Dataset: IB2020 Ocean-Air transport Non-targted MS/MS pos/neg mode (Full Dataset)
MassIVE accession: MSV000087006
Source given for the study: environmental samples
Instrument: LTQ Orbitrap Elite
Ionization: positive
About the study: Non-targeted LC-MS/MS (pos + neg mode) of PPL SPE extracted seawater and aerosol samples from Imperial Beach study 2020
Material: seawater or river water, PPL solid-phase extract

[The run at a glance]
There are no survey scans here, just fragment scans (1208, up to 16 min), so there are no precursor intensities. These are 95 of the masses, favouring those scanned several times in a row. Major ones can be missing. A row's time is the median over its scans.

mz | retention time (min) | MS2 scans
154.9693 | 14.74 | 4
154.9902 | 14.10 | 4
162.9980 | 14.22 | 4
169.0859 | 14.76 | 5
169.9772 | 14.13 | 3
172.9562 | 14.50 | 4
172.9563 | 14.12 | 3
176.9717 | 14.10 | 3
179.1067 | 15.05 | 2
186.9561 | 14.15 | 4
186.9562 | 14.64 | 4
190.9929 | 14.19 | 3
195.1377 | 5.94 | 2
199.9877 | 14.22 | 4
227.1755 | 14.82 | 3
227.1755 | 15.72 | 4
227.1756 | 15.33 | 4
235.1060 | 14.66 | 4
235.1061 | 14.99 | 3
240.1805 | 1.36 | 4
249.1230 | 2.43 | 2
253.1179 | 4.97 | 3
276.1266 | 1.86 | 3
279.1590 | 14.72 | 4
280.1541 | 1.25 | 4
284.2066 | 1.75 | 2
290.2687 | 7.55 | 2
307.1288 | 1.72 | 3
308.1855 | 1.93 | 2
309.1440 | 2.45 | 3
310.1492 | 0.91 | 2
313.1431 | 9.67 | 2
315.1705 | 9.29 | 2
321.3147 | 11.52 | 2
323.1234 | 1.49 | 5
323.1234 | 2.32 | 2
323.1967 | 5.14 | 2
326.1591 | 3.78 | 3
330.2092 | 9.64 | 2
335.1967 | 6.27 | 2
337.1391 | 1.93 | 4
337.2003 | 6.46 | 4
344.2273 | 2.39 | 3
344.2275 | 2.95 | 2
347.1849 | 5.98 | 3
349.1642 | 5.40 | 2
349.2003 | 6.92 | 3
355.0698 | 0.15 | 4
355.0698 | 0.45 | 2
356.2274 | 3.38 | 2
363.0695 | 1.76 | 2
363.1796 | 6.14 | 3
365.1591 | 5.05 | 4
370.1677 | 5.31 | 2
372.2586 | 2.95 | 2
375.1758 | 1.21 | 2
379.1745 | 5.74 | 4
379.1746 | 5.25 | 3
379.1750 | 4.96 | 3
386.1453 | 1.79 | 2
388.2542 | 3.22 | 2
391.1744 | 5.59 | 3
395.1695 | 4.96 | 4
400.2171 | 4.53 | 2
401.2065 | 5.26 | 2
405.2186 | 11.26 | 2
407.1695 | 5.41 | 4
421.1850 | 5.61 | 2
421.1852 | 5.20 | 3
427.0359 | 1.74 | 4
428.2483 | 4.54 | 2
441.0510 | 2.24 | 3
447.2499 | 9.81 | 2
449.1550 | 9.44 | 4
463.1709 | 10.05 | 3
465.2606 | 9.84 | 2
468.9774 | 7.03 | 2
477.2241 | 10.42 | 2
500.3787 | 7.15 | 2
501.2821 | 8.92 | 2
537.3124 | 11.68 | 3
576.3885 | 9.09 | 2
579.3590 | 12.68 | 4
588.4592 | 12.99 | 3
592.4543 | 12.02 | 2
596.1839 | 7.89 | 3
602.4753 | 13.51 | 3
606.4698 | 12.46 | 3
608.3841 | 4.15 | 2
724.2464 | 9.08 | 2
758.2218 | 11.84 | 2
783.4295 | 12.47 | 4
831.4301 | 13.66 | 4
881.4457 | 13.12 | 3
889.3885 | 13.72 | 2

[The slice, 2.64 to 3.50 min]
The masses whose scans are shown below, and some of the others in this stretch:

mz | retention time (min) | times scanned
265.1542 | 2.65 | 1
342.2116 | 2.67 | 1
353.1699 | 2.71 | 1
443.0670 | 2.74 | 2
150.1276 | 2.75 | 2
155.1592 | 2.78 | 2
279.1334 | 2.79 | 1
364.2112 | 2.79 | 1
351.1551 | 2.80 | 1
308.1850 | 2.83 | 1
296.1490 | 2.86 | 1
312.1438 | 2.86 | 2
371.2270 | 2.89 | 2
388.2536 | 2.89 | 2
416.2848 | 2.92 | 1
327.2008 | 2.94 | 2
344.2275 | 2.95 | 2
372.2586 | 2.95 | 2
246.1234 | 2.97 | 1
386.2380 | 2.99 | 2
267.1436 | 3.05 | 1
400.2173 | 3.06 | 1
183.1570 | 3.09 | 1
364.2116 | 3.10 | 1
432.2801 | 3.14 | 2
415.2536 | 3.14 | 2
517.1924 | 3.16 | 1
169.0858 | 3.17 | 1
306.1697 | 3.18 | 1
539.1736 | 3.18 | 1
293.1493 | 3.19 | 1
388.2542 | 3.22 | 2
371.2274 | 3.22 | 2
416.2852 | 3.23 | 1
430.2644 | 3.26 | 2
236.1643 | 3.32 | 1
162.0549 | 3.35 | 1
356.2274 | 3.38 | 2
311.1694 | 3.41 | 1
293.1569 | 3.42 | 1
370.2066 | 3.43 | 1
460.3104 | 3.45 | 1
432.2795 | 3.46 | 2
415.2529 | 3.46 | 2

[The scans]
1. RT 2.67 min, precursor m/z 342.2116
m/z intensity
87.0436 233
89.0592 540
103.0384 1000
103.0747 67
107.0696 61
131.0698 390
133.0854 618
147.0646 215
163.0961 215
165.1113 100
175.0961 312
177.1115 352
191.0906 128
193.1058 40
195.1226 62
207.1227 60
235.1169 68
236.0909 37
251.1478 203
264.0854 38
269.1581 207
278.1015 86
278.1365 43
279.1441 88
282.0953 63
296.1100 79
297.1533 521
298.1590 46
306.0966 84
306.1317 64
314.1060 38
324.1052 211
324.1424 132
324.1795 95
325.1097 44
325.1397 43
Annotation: Tentatively CCOC(=O)COCCOCCOCCOCCOCCO or a related isomer (C14H28O8, [M+NH4]+). Estimated probability 0.51.
Possible structures for C14H28O8 [M+NH4]+ (probability):
CCOC(=O)COCCOCCOCCOCCOCCO 0.42
not listed 0.58
Fragment ions:
m/z 297.1533 C12H25O8+ (loss of C2H7N)
m/z 269.1581 C11H25O7+ (loss of C3H7NO)
m/z 251.1478 C11H23O6+ (loss of C3H9NO2)
m/z 195.1226 C8H19O5+ (loss of C6H13NO3)
m/z 177.1115 C8H17O4+ (loss of C6H15NO4)
m/z 175.0961 C8H15O4+
m/z 165.1113 C7H17O4+ (loss of C7H15NO4)
m/z 163.0961 C7H15O4+ (loss of C7H17NO4)
m/z 147.0646 C6H11O4+
m/z 133.0854 C6H13O3+
m/z 131.0698 C6H11O3+
m/z 107.0696 C4H11O3+
m/z 103.0747 C5H11O2+
m/z 103.0384 C4H7O3+
m/z 89.0592 C4H9O2+
m/z 87.0436 C4H7O2+

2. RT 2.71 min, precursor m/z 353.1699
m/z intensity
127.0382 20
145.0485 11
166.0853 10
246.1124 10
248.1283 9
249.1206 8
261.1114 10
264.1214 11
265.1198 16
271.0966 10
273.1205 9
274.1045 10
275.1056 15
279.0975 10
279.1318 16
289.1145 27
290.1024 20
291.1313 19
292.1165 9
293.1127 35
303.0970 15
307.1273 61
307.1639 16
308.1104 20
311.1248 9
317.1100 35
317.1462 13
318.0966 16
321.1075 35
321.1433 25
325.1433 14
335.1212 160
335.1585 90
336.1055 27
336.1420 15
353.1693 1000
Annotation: Best ion formula, uncertain: C17H25N2O6+. Another ion of the same compound would help confirm this.

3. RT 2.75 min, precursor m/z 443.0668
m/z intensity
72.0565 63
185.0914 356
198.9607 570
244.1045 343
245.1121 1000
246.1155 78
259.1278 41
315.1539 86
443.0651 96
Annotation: Tentative formulas, best first: C18H20ClN2O7S+ 0.49.

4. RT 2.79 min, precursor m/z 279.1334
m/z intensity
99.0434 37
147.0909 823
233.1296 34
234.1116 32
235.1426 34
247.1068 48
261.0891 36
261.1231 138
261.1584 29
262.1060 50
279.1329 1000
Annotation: Likely alpha-ribazole, Cc1cc2ncn(C3OC(CO)C(O)C3O)c2cc1C (C14H18N2O4, [M+H]+). Estimated probability 0.80. Likely class: Nucleoside and nucleotide analogues.
Possible structures for C14H18N2O4 [M+H]+ (probability):
alpha-ribazole, Cc1cc2ncn(C3OC(CO)C(O)C3O)c2cc1C 0.80
not listed 0.20
Fragment ions:
m/z 279.1329 precursor
m/z 262.1060 C14H16NO4+ (loss of NH3)
m/z 247.1068 C13H15N2O3+ (loss of CH4O)
m/z 235.1426 C13H19N2O2+ (loss of CO2)
m/z 147.0909 C9H11N2+ (*n1cnc2cc(C)c(C)cc21)
m/z 99.0434 C5H7O2+ (loss of C9H12N2O2)

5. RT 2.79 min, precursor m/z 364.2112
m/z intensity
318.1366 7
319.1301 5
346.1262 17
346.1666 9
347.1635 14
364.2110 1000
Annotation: Composition C20H30NO5+; not identified further. This scan alone may not settle the call.

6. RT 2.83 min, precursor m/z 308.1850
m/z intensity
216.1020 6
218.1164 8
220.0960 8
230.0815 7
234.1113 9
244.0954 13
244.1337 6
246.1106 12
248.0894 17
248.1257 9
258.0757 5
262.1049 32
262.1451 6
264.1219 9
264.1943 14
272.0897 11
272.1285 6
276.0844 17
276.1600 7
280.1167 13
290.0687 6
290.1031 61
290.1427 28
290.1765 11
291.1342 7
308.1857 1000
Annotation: Likely metal adduct ion. This scan alone may not settle the call. Estimated probability 0.78.

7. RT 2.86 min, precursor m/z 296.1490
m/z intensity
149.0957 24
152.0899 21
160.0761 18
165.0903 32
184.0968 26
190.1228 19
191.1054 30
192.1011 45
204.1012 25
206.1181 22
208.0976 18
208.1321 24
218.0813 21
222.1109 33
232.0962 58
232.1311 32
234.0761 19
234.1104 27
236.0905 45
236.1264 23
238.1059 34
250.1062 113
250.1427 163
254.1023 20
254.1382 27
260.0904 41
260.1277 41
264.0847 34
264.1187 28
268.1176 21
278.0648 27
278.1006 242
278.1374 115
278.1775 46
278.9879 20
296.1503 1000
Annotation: Losses from the precursor: H2O to 278.1374, 2 H2O to 260.1277, CH2O2 to 250.1427, C2H6O to 250.1062. Fragments with one fitting formula: 165.0903 C10H13O2+, 149.0957 C10H13O+.

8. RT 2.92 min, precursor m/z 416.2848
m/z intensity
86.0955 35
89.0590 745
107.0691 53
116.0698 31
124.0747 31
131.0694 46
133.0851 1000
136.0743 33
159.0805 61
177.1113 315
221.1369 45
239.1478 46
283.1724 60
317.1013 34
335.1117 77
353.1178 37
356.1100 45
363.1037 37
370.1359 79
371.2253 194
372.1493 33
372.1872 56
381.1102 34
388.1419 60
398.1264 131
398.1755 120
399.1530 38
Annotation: Ion C18H42NO9+, likely [M+NH4]+ of C18H38O9; structure open. Estimated probability 0.90. Likely class: Organooxygen compounds.
Fragment ions:
m/z 371.2253 C16H35O9+ (loss of C2H7N)
m/z 239.1478 C10H23O6+ (loss of C8H19NO3)
m/z 221.1369 C10H21O5+
m/z 177.1113 C8H17O4+
m/z 159.0805 C11H11O+
m/z 133.0851 C6H13O3+
m/z 131.0694 C6H11O3+
m/z 107.0691 C4H11O3+
m/z 89.0590 C4H9O2+

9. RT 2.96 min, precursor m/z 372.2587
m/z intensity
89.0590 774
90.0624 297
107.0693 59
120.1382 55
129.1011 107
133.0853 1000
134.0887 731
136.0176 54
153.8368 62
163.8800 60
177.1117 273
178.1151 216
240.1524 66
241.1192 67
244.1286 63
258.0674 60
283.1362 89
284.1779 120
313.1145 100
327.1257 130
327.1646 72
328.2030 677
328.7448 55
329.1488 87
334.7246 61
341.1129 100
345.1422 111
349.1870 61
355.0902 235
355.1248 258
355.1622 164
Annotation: [M+NH4]+ of C16H34O8; best candidate, uncertain: CCOCCOCCOCCOCCOCCOCCOCCO. Some main peaks are unassigned, so the spectrum may be mixed.

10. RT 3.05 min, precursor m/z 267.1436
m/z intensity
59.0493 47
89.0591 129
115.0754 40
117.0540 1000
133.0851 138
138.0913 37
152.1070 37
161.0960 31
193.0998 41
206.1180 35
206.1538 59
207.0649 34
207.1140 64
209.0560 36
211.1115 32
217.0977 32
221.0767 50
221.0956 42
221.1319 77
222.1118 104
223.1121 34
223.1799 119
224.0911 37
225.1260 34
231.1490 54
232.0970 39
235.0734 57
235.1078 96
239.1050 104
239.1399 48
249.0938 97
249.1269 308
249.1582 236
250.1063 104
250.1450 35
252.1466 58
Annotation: Fragments with one fitting formula: 133.0851 C6H13O3+, 117.0540 C5H9O3+, 89.0591 C4H9O2+.

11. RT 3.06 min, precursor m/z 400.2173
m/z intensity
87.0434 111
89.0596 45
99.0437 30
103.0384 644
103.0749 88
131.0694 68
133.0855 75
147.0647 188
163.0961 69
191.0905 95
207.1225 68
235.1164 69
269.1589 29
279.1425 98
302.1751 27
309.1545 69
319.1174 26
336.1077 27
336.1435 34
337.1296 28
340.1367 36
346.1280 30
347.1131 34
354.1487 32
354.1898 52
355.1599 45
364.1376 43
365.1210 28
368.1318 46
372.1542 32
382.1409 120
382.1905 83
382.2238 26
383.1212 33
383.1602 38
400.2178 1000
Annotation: Ion C16H34NO10+, likely [M+NH4]+ of C16H30O10; structure open. Estimated probability 0.80. Likely class: Carboxylic acids and derivatives.
Fragment ions:
m/z 400.2178 precursor
m/z 309.1545 C16H23NO5+•
m/z 279.1425 C12H23O7+ (loss of C4H11NO3)
m/z 269.1589 C11H25O7+ (loss of C5H9NO3)
m/z 235.1164 C10H19O6+ (loss of C6H15NO4)
m/z 207.1225 C9H19O5+ (loss of C7H15NO5)
m/z 191.0905 C8H15O5+
m/z 163.0961 C7H15O4+
m/z 147.0647 C6H11O4+
m/z 133.0855 C6H13O3+
m/z 131.0694 C6H11O3+
m/z 103.0749 C5H11O2+
m/z 103.0384 C4H7O3+
m/z 99.0437 C5H7O2+
m/z 89.0596 C4H9O2+
m/z 87.0434 C4H7O2+

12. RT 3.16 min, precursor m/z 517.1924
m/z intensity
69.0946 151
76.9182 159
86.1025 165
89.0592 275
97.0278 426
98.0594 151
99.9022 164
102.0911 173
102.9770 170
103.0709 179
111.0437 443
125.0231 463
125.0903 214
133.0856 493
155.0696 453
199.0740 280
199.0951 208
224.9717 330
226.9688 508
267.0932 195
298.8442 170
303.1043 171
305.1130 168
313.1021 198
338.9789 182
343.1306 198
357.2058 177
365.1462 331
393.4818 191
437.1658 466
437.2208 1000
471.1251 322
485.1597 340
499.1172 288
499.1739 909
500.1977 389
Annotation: Fragments with one fitting formula: 155.0696 C8H11O3+, 133.0856 C6H13O3+, 125.0231 C6H5O3+, 111.0437 C6H7O2+, 102.0911 C5H12NO+, 98.0594 C5H8NO+, 97.0278 C5H5O2+, 89.0592 C4H9O2+. Often a marker: 133.0856 (polyethylene glycol unit), 89.0592 (polyethylene glycol unit); isomers are possible.

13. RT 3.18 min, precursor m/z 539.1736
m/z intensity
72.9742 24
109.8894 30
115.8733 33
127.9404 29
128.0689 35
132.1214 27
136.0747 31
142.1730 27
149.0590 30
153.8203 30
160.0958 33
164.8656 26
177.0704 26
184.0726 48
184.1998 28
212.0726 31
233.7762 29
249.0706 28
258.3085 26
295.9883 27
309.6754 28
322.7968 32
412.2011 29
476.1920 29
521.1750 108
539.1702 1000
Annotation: Fragments with one fitting formula: 160.0958 C7H14NO3+, 136.0747 C8H10NO+. Often a marker: 136.0747 (tyrosine immonium); isomers are possible.

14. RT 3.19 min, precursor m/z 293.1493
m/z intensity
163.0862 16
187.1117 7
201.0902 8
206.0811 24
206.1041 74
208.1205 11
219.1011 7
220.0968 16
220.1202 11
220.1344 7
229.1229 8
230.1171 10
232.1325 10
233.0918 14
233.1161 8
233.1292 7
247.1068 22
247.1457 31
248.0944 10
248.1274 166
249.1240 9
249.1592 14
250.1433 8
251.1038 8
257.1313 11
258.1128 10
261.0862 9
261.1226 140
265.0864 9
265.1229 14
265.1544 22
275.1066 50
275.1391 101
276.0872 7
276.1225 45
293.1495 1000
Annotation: Ion C15H21N2O4+, likely [M+H]+ of C15H20N2O4; structure open. Estimated probability 0.75.
Possible structures for C15H20N2O4 [M+H]+ (probability):
Bripiodionen, CC(C)C1OC(=C2C(=O)C(CC(N)=O)N=C2O)C=CC1C 0.12
Epiderstatin, CC1CC(C)C(O)=NC1=CC(=O)CC1CC(=O)N=C(O)C1 0.09
not listed 0.79
Fragment ions:
m/z 293.1495 precursor
m/z 276.1225 C15H18NO4+ (loss of NH3)
m/z 261.1226 C14H17N2O3+ (loss of CH4O)
m/z 250.1433 C14H20NO3+ (loss of HNCO)
m/z 249.1592 C14H21N2O2+ (loss of CO2)
m/z 248.1274 C14H18NO3+ (loss of CH3NO)
m/z 247.1068 C13H15N2O3+ (loss of C2H6O)
m/z 233.1161 C14H17O3+ (loss of CH4N2O)
m/z 233.0918 C12H13N2O3+ (loss of C3H8O)
m/z 232.1325 C14H18NO2+ (loss of CH3NO2)
m/z 230.1171 C14H16NO2+ (loss of CH5NO2)
m/z 219.1011 C13H15O3+ (loss of C2H6N2O)
m/z 206.1041 C11H14N2O2+•
m/z 201.0902 C13H13O2+ (loss of C2H8N2O2)
m/z 187.1117 C13H15O+ (loss of C2H6N2O3)
m/z 163.0862 C9H11N2O+ (loss of C6H10O3)

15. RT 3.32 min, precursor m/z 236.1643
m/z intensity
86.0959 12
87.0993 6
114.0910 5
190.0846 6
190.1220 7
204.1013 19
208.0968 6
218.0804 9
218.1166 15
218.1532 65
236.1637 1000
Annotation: Ion C14H22NO2+, likely [M+H]+ of C14H21NO2; structure open. Estimated probability 0.77.
Fragment ions:
m/z 236.1637 precursor
m/z 218.1532 C14H20NO+ (loss of H2O)
m/z 190.1220 C12H16NO+ (loss of C2H6O)
m/z 114.0910 C6H12NO+ (loss of C8H10O)
m/z 86.0959 C5H12N+ (loss of C9H10O2)

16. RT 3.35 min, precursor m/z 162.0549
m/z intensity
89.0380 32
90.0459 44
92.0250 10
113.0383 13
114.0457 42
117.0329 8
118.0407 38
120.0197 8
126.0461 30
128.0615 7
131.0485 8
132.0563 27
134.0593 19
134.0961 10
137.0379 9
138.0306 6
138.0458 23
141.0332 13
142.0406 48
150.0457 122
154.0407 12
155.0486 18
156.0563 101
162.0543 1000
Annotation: Composition C9H8NO2+; not identified further.

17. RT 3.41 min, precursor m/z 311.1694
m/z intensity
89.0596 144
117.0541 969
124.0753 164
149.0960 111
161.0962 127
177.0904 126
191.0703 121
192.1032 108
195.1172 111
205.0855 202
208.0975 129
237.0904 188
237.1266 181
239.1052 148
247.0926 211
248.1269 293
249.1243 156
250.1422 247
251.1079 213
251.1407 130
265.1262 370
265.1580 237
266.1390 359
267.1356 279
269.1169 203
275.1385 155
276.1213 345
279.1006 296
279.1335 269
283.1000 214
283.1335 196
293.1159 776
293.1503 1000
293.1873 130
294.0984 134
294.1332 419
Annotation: Composition C13H27O8+; not identified further. This scan alone may not settle the call.

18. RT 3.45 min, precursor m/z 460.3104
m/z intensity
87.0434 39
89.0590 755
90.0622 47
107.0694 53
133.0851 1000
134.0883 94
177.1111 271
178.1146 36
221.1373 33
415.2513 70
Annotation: [M+NH4]+ of C20H42O10; best candidate, uncertain: PEG-10EO, CCOCCOCCOCCOCCOCCOCCOCCOCCOCCO. Estimated probability 0.55. Likely class: Organooxygen compounds.
Possible structures for C20H42O10 [M+NH4]+ (probability):
PEG-10EO, CCOCCOCCOCCOCCOCCOCCOCCOCCOCCO 0.55
not listed 0.45
Fragment ions:
m/z 415.2513 C18H39O10+ (loss of C2H7N)
m/z 177.1111 C8H17O4+
m/z 133.0851 C6H13O3+
m/z 107.0694 C4H11O3+
m/z 89.0590 C4H9O2+

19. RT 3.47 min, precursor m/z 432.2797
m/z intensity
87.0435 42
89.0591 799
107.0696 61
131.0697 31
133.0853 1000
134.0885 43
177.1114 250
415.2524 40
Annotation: Likely Nonaethylene glycol, OCCOCCOCCOCCOCCOCCOCCOCCOCCO (C18H38O10, [M+NH4]+). Estimated probability 0.88. Likely class: Organooxygen compounds.
Possible structures for C18H38O10 [M+NH4]+ (probability):
Nonaethylene glycol, OCCOCCOCCOCCOCCOCCOCCOCCOCCO 0.88
not listed 0.12
Fragment ions:
m/z 177.1114 C8H17O4+ (*CCOCCOCCOCCO)
m/z 133.0853 C6H13O3+ (*CCOCCOCCO)
m/z 107.0696 C4H11O3+ (*OCCOCCO)
m/z 89.0591 C4H9O2+ (*CCOCCO)
m/z 87.0435 C4H7O2+

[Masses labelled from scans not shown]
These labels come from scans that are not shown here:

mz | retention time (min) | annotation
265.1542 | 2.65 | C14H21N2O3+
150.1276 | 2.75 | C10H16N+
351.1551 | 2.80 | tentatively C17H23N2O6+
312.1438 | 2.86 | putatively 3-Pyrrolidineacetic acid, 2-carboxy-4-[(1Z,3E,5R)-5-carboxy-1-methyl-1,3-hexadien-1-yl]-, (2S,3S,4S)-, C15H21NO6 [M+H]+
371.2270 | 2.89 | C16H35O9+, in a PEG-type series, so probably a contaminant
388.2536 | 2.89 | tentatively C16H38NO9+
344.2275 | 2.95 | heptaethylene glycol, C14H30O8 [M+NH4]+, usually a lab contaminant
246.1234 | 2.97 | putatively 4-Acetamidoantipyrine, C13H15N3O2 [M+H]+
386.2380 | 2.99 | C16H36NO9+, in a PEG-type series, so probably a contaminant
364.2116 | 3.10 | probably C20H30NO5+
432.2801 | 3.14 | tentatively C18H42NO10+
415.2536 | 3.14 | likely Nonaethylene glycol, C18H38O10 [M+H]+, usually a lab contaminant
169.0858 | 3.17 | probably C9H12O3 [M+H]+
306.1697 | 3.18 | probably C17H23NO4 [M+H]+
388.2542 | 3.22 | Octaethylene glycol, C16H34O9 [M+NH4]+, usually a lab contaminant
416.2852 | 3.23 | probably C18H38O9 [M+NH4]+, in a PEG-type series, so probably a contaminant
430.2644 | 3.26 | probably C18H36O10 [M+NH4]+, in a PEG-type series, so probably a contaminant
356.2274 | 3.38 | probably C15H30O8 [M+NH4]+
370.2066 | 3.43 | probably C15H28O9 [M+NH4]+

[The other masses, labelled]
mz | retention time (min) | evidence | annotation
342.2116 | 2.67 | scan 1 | tentatively CCOC(=O)COCCOCCOCCOCCOCCO or an isomer, C14H28O8 [M+NH4]+, usually a lab contaminant
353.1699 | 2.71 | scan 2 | tentatively C17H25N2O6+
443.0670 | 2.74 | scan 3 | no label
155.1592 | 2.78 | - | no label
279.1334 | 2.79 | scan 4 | likely alpha-ribazole, C14H18N2O4 [M+H]+
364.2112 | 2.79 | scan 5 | probably C20H30NO5+
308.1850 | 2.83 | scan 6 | probably a metal adduct ion
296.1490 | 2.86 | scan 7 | no label
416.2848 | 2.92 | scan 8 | probably C18H38O9 [M+NH4]+, in a PEG-type series, so probably a contaminant
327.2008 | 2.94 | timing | probably [M+H]+ of the molecule that gives 344.2275 (heptaethylene glycol), usually a lab contaminant
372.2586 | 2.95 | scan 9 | tentatively CCOCCOCCOCCOCCOCCOCCOCCO, C16H34O8 [M+NH4]+ (the spectrum may be mixed), usually a lab contaminant
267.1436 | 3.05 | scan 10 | no label
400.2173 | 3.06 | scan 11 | probably C16H30O10 [M+NH4]+
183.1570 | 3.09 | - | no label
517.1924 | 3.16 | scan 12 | no label
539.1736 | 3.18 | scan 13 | no label
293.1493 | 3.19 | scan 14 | probably C15H20N2O4 [M+H]+
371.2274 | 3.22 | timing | probably [M+H]+ of the molecule that gives 388.2542 (Octaethylene glycol), usually a lab contaminant
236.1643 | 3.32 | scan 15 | probably C14H21NO2 [M+H]+
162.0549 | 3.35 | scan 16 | probably C9H8NO2+
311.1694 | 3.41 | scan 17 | probably C13H27O8+
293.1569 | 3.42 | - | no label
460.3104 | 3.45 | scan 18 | tentatively PEG-10EO, C20H42O10 [M+NH4]+, usually a lab contaminant
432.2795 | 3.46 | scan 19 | likely Nonaethylene glycol, C18H38O10 [M+NH4]+, usually a lab contaminant
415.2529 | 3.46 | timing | probably [M+H]+ of the molecule that gives 432.2795 (likely Nonaethylene glycol), usually a lab contaminant

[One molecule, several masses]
- At 2.95 min, 2 masses probably come from one molecule, heptaethylene glycol (C14H30O8), usually a lab contaminant: 344.2275 [M+NH4]+ and 327.2008 [M+H]+.
- At 3.22 min, 2 masses probably come from one molecule, Octaethylene glycol (C16H34O9), usually a lab contaminant: 388.2542 [M+NH4]+ and 371.2274 [M+H]+.
- At 3.46 min, 2 masses probably come from one molecule, likely Nonaethylene glycol (C18H38O10), usually a lab contaminant: 432.2795 [M+NH4]+ and 415.2529 [M+H]+.